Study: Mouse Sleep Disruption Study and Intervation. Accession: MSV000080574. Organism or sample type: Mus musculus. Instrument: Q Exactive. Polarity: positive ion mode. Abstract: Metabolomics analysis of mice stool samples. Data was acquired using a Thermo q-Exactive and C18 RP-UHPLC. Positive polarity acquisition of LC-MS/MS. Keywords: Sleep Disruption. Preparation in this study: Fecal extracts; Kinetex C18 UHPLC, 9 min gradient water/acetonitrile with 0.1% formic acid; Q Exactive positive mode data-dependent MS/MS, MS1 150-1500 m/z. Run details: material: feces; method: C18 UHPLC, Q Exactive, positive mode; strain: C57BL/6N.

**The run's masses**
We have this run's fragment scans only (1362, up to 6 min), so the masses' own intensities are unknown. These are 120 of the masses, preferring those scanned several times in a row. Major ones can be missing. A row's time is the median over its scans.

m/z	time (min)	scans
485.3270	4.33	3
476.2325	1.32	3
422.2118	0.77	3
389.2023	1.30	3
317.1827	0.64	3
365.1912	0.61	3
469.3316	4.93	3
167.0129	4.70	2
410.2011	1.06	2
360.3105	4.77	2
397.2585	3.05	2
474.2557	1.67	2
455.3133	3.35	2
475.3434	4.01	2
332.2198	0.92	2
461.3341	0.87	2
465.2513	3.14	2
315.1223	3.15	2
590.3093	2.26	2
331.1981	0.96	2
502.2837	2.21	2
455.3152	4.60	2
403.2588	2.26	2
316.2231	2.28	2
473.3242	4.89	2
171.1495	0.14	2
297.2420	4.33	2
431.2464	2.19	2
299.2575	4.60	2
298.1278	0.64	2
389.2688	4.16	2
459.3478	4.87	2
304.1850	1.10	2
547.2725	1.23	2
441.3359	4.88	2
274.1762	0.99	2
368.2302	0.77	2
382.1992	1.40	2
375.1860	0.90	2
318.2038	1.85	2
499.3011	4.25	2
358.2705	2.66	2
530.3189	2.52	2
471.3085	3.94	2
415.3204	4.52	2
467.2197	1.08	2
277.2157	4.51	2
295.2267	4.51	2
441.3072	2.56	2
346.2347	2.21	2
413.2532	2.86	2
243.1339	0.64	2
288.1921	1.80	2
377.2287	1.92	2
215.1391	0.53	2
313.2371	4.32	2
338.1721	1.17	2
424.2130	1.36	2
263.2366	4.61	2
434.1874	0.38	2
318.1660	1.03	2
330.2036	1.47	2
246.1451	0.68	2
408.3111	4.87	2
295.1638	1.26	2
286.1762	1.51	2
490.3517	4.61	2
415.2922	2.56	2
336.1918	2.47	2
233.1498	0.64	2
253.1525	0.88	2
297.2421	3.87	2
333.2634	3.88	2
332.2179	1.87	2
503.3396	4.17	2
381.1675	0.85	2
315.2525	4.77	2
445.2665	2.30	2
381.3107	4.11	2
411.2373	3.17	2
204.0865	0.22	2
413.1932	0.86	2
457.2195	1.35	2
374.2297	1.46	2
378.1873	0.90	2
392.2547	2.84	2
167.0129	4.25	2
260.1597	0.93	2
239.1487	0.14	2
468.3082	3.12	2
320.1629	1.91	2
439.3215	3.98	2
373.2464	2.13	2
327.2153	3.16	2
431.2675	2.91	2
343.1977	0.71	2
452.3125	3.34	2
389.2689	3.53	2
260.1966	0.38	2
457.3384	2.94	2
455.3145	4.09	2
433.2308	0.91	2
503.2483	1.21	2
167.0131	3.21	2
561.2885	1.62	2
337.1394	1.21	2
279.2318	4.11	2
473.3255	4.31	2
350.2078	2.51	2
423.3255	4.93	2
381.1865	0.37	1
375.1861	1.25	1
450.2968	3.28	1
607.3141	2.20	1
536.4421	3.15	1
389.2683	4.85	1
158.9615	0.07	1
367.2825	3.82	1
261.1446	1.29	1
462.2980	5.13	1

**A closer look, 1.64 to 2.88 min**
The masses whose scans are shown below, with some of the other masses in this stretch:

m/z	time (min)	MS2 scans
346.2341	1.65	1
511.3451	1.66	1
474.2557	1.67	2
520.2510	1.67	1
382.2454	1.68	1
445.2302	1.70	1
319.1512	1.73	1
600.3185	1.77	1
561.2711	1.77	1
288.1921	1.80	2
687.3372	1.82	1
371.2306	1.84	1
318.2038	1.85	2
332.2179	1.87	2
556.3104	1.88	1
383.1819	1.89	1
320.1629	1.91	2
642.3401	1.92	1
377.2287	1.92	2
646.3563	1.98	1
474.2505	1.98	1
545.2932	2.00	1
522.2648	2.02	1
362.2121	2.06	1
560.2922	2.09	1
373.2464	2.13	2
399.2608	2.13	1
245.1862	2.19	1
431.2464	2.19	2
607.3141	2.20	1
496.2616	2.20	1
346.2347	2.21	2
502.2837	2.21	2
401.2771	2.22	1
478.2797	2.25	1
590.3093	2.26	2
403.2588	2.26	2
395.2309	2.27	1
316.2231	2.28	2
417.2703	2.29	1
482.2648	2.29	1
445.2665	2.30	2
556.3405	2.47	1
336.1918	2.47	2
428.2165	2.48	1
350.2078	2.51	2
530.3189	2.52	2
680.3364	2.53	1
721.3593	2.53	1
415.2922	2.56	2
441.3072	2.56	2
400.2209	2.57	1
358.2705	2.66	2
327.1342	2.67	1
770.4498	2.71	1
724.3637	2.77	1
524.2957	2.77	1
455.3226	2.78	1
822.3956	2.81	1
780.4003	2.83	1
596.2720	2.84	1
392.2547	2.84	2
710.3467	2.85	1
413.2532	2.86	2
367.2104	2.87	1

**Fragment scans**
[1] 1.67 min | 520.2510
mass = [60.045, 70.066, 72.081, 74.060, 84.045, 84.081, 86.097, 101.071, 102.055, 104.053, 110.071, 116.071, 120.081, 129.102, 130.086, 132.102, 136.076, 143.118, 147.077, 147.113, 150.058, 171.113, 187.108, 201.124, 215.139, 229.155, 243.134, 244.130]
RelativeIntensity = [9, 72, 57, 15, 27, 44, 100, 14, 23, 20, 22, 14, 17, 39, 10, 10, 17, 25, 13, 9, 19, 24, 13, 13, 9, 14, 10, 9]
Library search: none. Formula candidates: C22H38N3O11+, score 0.18. Fragments with one fitting formula: 147.113 C6H15N2O2+, 147.077 C5H11N2O3+, 116.071 C5H10NO2+, 102.055 C4H8NO2+, 101.071 C4H9N2O+, 86.097 C5H12N+, 84.081 C5H10N+, 84.045 C4H6NO+, 74.060 C3H8NO+, 72.081 C4H10N+, 70.066 C4H8N+, 60.045 C2H6NO+. Possible markers: 86.097 (leucine or isoleucine immonium), 84.081 (lysine or pipecolate immonium), 84.045 (glutamate or glutamine fragment).

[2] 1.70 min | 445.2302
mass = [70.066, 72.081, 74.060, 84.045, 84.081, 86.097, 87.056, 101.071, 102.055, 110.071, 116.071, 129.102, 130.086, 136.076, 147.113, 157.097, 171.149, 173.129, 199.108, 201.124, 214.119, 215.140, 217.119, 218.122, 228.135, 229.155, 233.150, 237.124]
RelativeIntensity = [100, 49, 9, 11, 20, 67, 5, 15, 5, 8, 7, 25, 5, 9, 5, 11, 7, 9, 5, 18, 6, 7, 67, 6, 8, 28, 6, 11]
C19H33N4O8+; most likely C19H32N4O8 as [M+H]+. No structure assigned.
Fragment ions:
70.066 C4H8N+
72.081 C4H10N+
74.060 C3H8NO+
84.045 C4H6NO+
84.081 C5H10N+
86.097 C5H12N+
87.056 C3H7N2O+
101.071 C4H9N2O+
102.055 C4H8NO2+
110.071 C5H8N3+
116.071 C5H10NO2+
130.086 C6H12NO2+
136.076 C8H10NO+
147.113 C6H15N2O2+
157.097 C7H13N2O2+
171.149 C9H19N2O+
173.129 C8H17N2O2+
199.108 C9H15N2O3+
201.124 C9H17N2O3+
214.119 C9H16N3O3+
215.140 C10H19N2O3+
217.119 C9H17N2O4+
228.135 C10H18N3O3+
229.155 C11H21N2O3+
233.150 C10H21N2O4+
237.124 C12H17N2O3+

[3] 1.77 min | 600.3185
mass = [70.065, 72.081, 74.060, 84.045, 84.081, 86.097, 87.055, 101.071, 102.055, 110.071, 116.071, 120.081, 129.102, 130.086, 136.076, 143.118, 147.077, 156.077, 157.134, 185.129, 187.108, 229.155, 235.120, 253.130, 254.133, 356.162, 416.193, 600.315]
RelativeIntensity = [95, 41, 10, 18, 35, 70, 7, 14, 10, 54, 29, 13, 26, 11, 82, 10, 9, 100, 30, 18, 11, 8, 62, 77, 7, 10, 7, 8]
C29H42N7O7+; most likely C29H41N7O7 as [M+H]+. No structure assigned. Likely class: Polypeptides.
Fragment ions:
70.065 C4H8N+
72.081 C4H10N+
74.060 C3H8NO+
84.045 C4H6NO+
84.081 C5H10N+
86.097 C5H12N+
87.055 C3H7N2O+
101.071 C4H9N2O+
102.055 C4H8NO2+
110.071 C5H8N3+
116.071 C5H10NO2+
130.086 C6H12NO2+
136.076 C8H10NO+
143.118 C7H15N2O+
147.077 C5H11N2O3+
156.077 C6H10N3O2+
157.134 C8H17N2O+
185.129 C9H17N2O2+
187.108 C8H15N2O3+
229.155 C11H21N2O3+
235.120 C11H15N4O2+
356.162 C19H22N3O4+
416.193 C20H26N5O5+ (loss of C9H16N2O2)
600.315 C29H42N7O7+ precursor

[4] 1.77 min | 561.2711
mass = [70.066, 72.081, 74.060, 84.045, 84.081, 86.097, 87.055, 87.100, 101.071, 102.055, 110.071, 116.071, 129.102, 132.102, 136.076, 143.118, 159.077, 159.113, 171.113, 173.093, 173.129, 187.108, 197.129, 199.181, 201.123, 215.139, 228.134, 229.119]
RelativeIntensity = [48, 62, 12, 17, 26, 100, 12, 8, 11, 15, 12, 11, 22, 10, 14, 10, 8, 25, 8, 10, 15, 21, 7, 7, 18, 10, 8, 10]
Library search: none. No formula scored well. Fragments with one fitting formula: 143.118 C7H15N2O+, 136.076 C8H10NO+, 116.071 C5H10NO2+, 102.055 C4H8NO2+, 101.071 C4H9N2O+, 87.055 C3H7N2O+, 86.097 C5H12N+, 84.081 C5H10N+, 84.045 C4H6NO+, 74.060 C3H8NO+, 72.081 C4H10N+, 70.066 C4H8N+. Possible markers: 86.097 (leucine or isoleucine immonium), 84.081 (lysine or pipecolate immonium), 84.045 (glutamate or glutamine fragment).

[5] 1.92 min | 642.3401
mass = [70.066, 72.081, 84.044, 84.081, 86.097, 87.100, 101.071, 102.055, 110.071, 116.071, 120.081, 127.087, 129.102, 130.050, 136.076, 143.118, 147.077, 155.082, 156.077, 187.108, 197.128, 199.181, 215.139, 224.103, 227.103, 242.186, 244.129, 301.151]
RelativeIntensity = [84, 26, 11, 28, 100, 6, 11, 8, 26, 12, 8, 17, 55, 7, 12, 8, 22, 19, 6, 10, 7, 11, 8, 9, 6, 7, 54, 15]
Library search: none. No formula scored well. Fragments with one fitting formula: 147.077 C5H11N2O3+, 143.118 C7H15N2O+, 130.050 C5H8NO3+, 127.087 C6H11N2O+, 116.071 C5H10NO2+, 102.055 C4H8NO2+, 101.071 C4H9N2O+, 86.097 C5H12N+, 84.081 C5H10N+, 84.044 C4H6NO+, 72.081 C4H10N+, 70.066 C4H8N+. Possible markers: 86.097 (leucine or isoleucine immonium), 84.081 (lysine or pipecolate immonium), 70.066 (proline immonium).

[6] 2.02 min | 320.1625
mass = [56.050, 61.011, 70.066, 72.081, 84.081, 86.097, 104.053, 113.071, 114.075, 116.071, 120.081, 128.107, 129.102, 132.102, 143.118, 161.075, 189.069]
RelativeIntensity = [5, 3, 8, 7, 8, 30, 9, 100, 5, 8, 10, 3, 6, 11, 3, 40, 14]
C13H26N3O4S+; most likely C13H25N3O4S as [M+H]+. No structure assigned. Likely class: Carboxylic acids and derivatives.
Chance of each structure for C13H25N3O4S [M+H]+:
Gly-Met-Ile, CCC(C)C(NC(=O)C(CCSC)NC(=O)CN)C(=O)O: 0.12
not listed: 0.88
Fragment ions:
56.050 C3H6N+
70.066 C4H8N+
72.081 C4H10N+
84.081 C5H10N+
86.097 C5H12N+
104.053 C4H10NS+
113.071 C5H9N2O+
116.071 C5H10NO2+
132.102 C6H14NO2+ (loss of C7H12N2O2S)
161.075 C6H13N2OS+ (loss of C7H13NO3)
189.069 C7H13N2O2S+ (loss of C6H13NO2)

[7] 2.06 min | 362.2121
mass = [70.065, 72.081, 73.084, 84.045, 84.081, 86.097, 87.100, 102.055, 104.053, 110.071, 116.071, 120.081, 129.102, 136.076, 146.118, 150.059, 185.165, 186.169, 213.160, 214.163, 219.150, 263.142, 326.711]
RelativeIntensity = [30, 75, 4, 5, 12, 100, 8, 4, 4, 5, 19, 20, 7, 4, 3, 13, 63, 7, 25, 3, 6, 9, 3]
C16H32N3O4S+; most likely C16H31N3O4S as [M+H]+. No structure assigned. Likely class: Polypeptides.
Chance of each structure for C16H31N3O4S [M+H]+:
Ile-Val-Met, CCC(C)C(N)C(=O)NC(C(=O)NC(CCSC)C(=O)O)C(C)C: 0.19
Leu-Val-Met, CSCCC(NC(=O)C(NC(=O)C(N)CC(C)C)C(C)C)C(=O)O: 0.05
Val-Ile-Met, CCC(C)C(NC(=O)C(N)C(C)C)C(=O)NC(CCSC)C(=O)O: 0.04
not listed: 0.72
Fragment ions:
70.065 C4H8N+
72.081 C4H10N+
84.045 C4H6NO+
84.081 C5H10N+
86.097 C5H12N+
104.053 C4H10NS+
110.071 C5H8N3+
116.071 C5H10NO2+
150.059 C5H12NO2S+
185.165 C10H21N2O+ (loss of C6H11NO3S)
213.160 C11H21N2O2+ (loss of C5H11NO2S)
219.150 C13H19N2O+
263.142 C11H23N2O3S+ (loss of C5H9NO)

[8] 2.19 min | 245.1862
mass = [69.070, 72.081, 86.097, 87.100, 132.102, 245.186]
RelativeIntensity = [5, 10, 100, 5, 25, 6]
[M+H]+, C12H24N2O3, O=C(NC(C(=O)O)C(C)CC)C(N)CC(C)C, H-Leu-Ile-OH [level 2] Stereochemistry is not determined. Compound class: Carboxylic acids and derivatives.
Fragment ions:
69.070 C5H9+ (loss of C7H16N2O3)
72.081 C4H10N+ (loss of C8H15NO3)
86.097 C5H12N+ (loss of C7H13NO3)
132.102 C6H14NO2+ (loss of C6H11NO)
245.186 C12H25N2O3+ precursor

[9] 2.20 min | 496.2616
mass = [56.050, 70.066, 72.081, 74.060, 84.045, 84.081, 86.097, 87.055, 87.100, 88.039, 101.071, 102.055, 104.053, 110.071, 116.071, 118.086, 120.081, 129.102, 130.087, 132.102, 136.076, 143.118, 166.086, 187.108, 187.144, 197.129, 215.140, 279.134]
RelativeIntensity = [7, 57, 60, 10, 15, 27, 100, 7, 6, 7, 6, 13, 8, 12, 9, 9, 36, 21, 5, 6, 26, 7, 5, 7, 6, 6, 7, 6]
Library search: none. No formula scored well. Fragments with one fitting formula: 143.118 C7H15N2O+, 132.102 C6H14NO2+, 130.087 C6H12NO2+, 118.086 C5H12NO2+, 116.071 C5H10NO2+, 102.055 C4H8NO2+, 101.071 C4H9N2O+, 88.039 C3H6NO2+, 87.055 C3H7N2O+, 86.097 C5H12N+, 84.081 C5H10N+, 84.045 C4H6NO+, 74.060 C3H8NO+, 72.081 C4H10N+, 70.066 C4H8N+, 56.050 C3H6N+. Possible markers: 86.097 (leucine or isoleucine immonium), 84.081 (lysine or pipecolate immonium), 70.066 (proline immonium).

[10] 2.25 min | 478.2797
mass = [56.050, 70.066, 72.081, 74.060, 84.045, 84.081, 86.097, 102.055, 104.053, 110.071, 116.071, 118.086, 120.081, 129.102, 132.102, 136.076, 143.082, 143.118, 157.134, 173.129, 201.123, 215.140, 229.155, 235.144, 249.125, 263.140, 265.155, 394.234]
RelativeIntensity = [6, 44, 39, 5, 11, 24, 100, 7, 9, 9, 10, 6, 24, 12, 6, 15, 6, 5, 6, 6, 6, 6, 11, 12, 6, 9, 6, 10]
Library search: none. No formula scored well. Fragments with one fitting formula: 157.134 C8H17N2O+, 143.082 C6H11N2O2+, 118.086 C5H12NO2+, 116.071 C5H10NO2+, 102.055 C4H8NO2+, 86.097 C5H12N+, 84.081 C5H10N+, 84.045 C4H6NO+, 74.060 C3H8NO+, 72.081 C4H10N+, 70.066 C4H8N+, 56.050 C3H6N+. Possible markers: 86.097 (leucine or isoleucine immonium), 84.081 (lysine or pipecolate immonium), 70.066 (proline immonium).

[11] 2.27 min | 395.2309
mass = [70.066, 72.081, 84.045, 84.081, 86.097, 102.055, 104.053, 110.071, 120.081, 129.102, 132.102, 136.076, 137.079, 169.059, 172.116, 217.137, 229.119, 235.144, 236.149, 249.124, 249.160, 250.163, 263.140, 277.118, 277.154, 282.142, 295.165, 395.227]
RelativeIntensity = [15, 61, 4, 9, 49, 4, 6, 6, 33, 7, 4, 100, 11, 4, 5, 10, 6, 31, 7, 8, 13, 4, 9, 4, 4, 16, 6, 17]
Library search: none. No formula scored well. Fragments with one fitting formula: 86.097 C5H12N+, 84.081 C5H10N+, 72.081 C4H10N+, 70.066 C4H8N+. Possible markers: 86.097 (leucine or isoleucine immonium), 70.066 (proline immonium).

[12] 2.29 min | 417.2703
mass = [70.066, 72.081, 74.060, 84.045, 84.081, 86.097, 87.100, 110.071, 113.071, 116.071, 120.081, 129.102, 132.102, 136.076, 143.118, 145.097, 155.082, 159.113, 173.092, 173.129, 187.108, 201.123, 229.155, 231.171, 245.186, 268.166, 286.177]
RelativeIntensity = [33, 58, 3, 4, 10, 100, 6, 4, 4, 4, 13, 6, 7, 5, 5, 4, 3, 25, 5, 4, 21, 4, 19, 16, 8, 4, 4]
C19H37N4O6+; most likely C19H36N4O6 as [M+H]+. No structure assigned.
Fragment ions:
70.066 C4H8N+
72.081 C4H10N+
84.045 C4H6NO+
84.081 C5H10N+
86.097 C5H12N+
113.071 C5H9N2O+
116.071 C5H10NO2+
132.102 C6H14NO2+
136.076 C8H10NO+
143.118 C7H15N2O+
159.113 C7H15N2O2+
173.092 C7H13N2O3+
173.129 C8H17N2O2+
187.108 C8H15N2O3+
201.123 C9H17N2O3+
229.155 C11H21N2O3+ (loss of C8H16N2O3)
231.171 C11H23N2O3+ (loss of C8H14N2O3)
245.186 C12H25N2O3+ (loss of C7H12N2O3)
268.166 C13H22N3O3+ (loss of C6H15NO3)
286.177 C13H24N3O4+ (loss of C6H13NO2)

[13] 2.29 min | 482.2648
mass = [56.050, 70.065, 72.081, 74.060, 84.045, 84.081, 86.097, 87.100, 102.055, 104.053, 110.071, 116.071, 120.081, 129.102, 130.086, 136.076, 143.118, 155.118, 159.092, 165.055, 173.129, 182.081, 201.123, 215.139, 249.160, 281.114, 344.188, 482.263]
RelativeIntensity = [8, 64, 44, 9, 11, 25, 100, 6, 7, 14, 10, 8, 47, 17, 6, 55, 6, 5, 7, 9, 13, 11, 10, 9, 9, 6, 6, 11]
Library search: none. Formula candidates: C27H36N3O5+, score 0.18. Fragments with one fitting formula: 159.092 C10H11N2+, 143.118 C7H15N2O+, 116.071 C5H10NO2+, 102.055 C4H8NO2+, 86.097 C5H12N+, 84.081 C5H10N+, 84.045 C4H6NO+, 74.060 C3H8NO+, 72.081 C4H10N+, 70.065 C4H8N+, 56.050 C3H6N+. Possible markers: 86.097 (leucine or isoleucine immonium), 84.081 (lysine or pipecolate immonium), 70.065 (proline immonium).

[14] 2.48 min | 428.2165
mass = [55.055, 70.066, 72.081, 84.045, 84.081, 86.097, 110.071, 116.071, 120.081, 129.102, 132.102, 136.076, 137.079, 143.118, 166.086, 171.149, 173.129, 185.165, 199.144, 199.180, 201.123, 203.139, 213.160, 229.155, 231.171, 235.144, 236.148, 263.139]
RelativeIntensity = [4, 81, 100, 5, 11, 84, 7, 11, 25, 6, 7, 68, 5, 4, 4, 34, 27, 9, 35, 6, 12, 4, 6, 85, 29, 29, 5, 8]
C23H30N3O5+; most likely C23H29N3O5 as [M+H]+. No structure assigned.
Chance of each structure for C23H29N3O5 [M+H]+:
Val-Tyr-Phe, CC(C)C(N)C(=O)NC(Cc1ccc(O)cc1)C(=O)NC(Cc1ccccc1)C(=O)O: 0.13
not listed: 0.87
Fragment ions:
70.066 C4H8N+
72.081 C4H10N+
84.045 C4H6NO+
84.081 C5H10N+
86.097 C5H12N+
110.071 C5H8N3+
116.071 C5H10NO2+
132.102 C6H14NO2+
136.076 C8H10NO+
166.086 C9H12NO2+
171.149 C9H19N2O+
173.129 C8H17N2O2+
185.165 C10H21N2O+
199.144 C10H19N2O2+
199.180 C11H23N2O+
201.123 C9H17N2O3+
213.160 C11H21N2O2+
229.155 C11H21N2O3+ (loss of C12H9NO2)
231.171 C11H23N2O3+ (loss of C12H7NO2)
235.144 C13H19N2O2+ (loss of C10H11NO3)
263.139 C14H19N2O3+ (loss of C9H11NO2)

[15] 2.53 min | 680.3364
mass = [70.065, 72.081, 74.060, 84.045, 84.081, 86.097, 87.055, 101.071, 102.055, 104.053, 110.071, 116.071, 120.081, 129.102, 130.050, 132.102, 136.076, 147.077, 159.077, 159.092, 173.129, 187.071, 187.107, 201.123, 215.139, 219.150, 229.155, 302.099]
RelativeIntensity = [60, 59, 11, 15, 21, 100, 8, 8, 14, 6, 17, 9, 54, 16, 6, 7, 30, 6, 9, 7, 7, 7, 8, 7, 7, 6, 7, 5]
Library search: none. No formula scored well. Fragments with one fitting formula: 159.092 C10H11N2+, 159.077 C6H11N2O3+, 147.077 C5H11N2O3+, 132.102 C6H14NO2+, 130.050 C5H8NO3+, 116.071 C5H10NO2+, 102.055 C4H8NO2+, 101.071 C4H9N2O+, 87.055 C3H7N2O+, 86.097 C5H12N+, 84.081 C5H10N+, 84.045 C4H6NO+, 74.060 C3H8NO+, 72.081 C4H10N+, 70.065 C4H8N+. Possible markers: 86.097 (leucine or isoleucine immonium), 84.081 (lysine or pipecolate immonium), 84.045 (glutamate or glutamine fragment).

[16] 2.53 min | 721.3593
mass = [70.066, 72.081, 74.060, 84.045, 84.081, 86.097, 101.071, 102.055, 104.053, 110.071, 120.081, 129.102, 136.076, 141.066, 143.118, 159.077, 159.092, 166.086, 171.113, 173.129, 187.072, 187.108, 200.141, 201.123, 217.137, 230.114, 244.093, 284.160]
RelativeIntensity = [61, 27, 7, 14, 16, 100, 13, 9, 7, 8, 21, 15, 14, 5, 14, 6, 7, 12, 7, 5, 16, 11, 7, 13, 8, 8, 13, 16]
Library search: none. No formula scored well. Fragments with one fitting formula: 159.092 C10H11N2+, 143.118 C7H15N2O+, 141.066 C6H9N2O2+, 102.055 C4H8NO2+, 101.071 C4H9N2O+, 86.097 C5H12N+, 84.081 C5H10N+, 84.045 C4H6NO+, 74.060 C3H8NO+, 72.081 C4H10N+, 70.066 C4H8N+. Possible markers: 86.097 (leucine or isoleucine immonium), 84.081 (lysine or pipecolate immonium), 70.066 (proline immonium).

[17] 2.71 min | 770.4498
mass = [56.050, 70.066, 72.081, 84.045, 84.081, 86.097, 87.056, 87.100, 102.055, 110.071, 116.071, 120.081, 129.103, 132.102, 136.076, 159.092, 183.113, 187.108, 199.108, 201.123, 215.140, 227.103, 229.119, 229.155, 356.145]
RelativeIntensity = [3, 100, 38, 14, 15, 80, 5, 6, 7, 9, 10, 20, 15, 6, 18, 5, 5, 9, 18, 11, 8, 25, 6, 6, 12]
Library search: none. No formula scored well. Fragments with one fitting formula: 132.102 C6H14NO2+, 116.071 C5H10NO2+, 102.055 C4H8NO2+, 87.056 C3H7N2O+, 86.097 C5H12N+, 84.081 C5H10N+, 84.045 C4H6NO+, 72.081 C4H10N+, 70.066 C4H8N+. Possible markers: 86.097 (leucine or isoleucine immonium), 84.081 (lysine or pipecolate immonium), 70.066 (proline immonium).

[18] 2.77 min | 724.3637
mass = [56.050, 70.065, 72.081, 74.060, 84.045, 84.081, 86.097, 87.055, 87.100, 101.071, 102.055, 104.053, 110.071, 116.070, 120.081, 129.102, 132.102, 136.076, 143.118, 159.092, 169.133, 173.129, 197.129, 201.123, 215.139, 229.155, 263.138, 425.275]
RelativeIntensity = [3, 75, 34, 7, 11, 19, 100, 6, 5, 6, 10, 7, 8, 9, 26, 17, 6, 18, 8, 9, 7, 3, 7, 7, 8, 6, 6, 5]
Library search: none. No formula scored well. Fragments with one fitting formula: 159.092 C10H11N2+, 116.070 C5H10NO2+, 110.071 C5H8N3+, 102.055 C4H8NO2+, 101.071 C4H9N2O+, 87.055 C3H7N2O+, 86.097 C5H12N+, 84.081 C5H10N+, 84.045 C4H6NO+, 74.060 C3H8NO+, 72.081 C4H10N+, 70.065 C4H8N+. Possible markers: 86.097 (leucine or isoleucine immonium), 84.081 (lysine or pipecolate immonium), 70.065 (proline immonium).

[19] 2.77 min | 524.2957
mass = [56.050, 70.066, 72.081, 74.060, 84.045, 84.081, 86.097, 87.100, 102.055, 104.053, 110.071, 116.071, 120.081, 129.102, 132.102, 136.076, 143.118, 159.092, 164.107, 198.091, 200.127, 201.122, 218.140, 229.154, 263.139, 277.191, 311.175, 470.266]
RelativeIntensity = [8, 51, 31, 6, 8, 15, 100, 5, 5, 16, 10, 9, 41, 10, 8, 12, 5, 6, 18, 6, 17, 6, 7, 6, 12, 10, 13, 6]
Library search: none. Formula candidates: C26H42N3O8+, score 0.17. Fragments with one fitting formula: 159.092 C10H11N2+, 116.071 C5H10NO2+, 102.055 C4H8NO2+, 86.097 C5H12N+, 84.081 C5H10N+, 84.045 C4H6NO+, 74.060 C3H8NO+, 72.081 C4H10N+, 70.066 C4H8N+, 56.050 C3H6N+. Possible markers: 86.097 (leucine or isoleucine immonium), 70.066 (proline immonium).

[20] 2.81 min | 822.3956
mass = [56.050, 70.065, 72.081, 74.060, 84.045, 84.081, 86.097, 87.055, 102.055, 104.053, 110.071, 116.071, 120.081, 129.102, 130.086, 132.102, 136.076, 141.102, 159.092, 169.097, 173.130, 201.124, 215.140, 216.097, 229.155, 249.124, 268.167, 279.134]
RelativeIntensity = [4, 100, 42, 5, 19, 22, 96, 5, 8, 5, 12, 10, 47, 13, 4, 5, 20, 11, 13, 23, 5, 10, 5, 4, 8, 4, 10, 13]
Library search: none. No formula scored well. Fragments with one fitting formula: 116.071 C5H10NO2+, 102.055 C4H8NO2+, 87.055 C3H7N2O+, 86.097 C5H12N+, 84.081 C5H10N+, 84.045 C4H6NO+, 72.081 C4H10N+, 70.065 C4H8N+. Possible markers: 86.097 (leucine or isoleucine immonium), 84.081 (lysine or pipecolate immonium), 84.045 (glutamate or glutamine fragment).

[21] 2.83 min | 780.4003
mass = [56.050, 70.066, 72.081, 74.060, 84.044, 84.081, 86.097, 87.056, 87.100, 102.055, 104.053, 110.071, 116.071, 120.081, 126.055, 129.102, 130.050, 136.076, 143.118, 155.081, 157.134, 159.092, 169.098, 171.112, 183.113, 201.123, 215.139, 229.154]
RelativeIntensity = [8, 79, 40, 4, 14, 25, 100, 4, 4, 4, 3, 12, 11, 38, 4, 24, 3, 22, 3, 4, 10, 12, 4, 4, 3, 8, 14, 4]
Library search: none. No formula scored well. Fragments with one fitting formula: 159.092 C10H11N2+, 157.134 C8H17N2O+, 116.071 C5H10NO2+, 86.097 C5H12N+, 84.081 C5H10N+, 84.044 C4H6NO+, 72.081 C4H10N+, 70.066 C4H8N+, 56.050 C3H6N+. Possible markers: 86.097 (leucine or isoleucine immonium), 84.081 (lysine or pipecolate immonium), 70.066 (proline immonium).

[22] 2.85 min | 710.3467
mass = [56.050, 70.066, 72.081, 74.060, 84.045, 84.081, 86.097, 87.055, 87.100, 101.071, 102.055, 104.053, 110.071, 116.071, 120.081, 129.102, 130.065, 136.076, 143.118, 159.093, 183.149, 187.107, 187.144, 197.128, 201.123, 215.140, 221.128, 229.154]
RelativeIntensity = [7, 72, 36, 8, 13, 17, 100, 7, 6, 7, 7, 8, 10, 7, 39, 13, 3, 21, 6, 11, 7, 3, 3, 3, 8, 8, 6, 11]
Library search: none. No formula scored well. Fragments with one fitting formula: 136.076 C8H10NO+, 116.071 C5H10NO2+, 102.055 C4H8NO2+, 101.071 C4H9N2O+, 87.055 C3H7N2O+, 86.097 C5H12N+, 84.081 C5H10N+, 84.045 C4H6NO+, 74.060 C3H8NO+, 72.081 C4H10N+, 70.066 C4H8N+, 56.050 C3H6N+. Possible markers: 136.076 (tyrosine immonium), 86.097 (leucine or isoleucine immonium), 84.081 (lysine or pipecolate immonium).

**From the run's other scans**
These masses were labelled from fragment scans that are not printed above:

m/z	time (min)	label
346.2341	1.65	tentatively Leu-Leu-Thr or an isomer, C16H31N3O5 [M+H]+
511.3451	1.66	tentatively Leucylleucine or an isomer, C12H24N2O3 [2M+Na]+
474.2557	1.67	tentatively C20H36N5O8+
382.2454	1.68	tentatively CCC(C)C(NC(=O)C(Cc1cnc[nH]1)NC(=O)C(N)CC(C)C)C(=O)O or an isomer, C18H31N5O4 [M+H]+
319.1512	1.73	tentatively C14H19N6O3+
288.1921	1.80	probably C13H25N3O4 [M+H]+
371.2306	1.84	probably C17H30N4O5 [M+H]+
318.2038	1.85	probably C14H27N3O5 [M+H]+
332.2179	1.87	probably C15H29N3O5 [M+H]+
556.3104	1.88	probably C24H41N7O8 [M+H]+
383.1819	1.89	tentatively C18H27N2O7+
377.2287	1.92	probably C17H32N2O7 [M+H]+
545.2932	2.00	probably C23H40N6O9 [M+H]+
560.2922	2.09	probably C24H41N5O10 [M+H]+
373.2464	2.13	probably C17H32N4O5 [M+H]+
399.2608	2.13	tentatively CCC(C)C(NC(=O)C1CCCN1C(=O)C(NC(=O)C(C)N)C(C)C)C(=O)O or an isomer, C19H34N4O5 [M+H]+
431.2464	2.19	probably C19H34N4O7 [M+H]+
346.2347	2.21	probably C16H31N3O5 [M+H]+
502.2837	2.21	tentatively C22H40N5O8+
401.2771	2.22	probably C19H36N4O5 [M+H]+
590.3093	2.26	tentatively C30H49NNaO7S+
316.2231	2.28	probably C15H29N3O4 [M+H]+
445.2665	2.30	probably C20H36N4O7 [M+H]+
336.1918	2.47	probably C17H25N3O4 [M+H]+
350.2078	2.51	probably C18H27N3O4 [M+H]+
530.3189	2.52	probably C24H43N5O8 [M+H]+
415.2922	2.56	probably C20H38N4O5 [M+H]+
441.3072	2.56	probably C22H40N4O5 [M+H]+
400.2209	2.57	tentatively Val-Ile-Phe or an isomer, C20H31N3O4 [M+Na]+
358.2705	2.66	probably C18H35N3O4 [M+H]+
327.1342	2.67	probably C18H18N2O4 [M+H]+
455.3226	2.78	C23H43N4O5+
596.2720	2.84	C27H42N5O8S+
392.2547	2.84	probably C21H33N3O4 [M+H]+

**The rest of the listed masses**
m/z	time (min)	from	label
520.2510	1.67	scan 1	unassigned
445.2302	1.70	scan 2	probably C19H32N4O8 [M+H]+
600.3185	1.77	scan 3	probably C29H41N7O7 [M+H]+
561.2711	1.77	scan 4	unassigned
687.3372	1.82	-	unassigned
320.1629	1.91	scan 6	probably C13H25N3O4S [M+H]+
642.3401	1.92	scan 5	unassigned
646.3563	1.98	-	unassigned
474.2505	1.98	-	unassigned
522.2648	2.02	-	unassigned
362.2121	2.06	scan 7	probably C16H31N3O4S [M+H]+
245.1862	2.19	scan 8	putatively H-Leu-Ile-OH or an isomer, C12H24N2O3 [M+H]+
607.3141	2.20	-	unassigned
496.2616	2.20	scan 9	unassigned
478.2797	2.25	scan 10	unassigned
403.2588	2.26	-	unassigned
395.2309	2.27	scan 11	unassigned
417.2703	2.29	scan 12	probably C19H36N4O6 [M+H]+
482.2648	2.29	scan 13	unassigned
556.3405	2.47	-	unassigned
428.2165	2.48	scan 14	probably C23H29N3O5 [M+H]+
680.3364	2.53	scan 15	unassigned
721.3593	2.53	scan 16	unassigned
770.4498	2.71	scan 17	unassigned
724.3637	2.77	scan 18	unassigned
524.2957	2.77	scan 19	unassigned
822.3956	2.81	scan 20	unassigned
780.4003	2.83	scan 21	unassigned
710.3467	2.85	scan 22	unassigned
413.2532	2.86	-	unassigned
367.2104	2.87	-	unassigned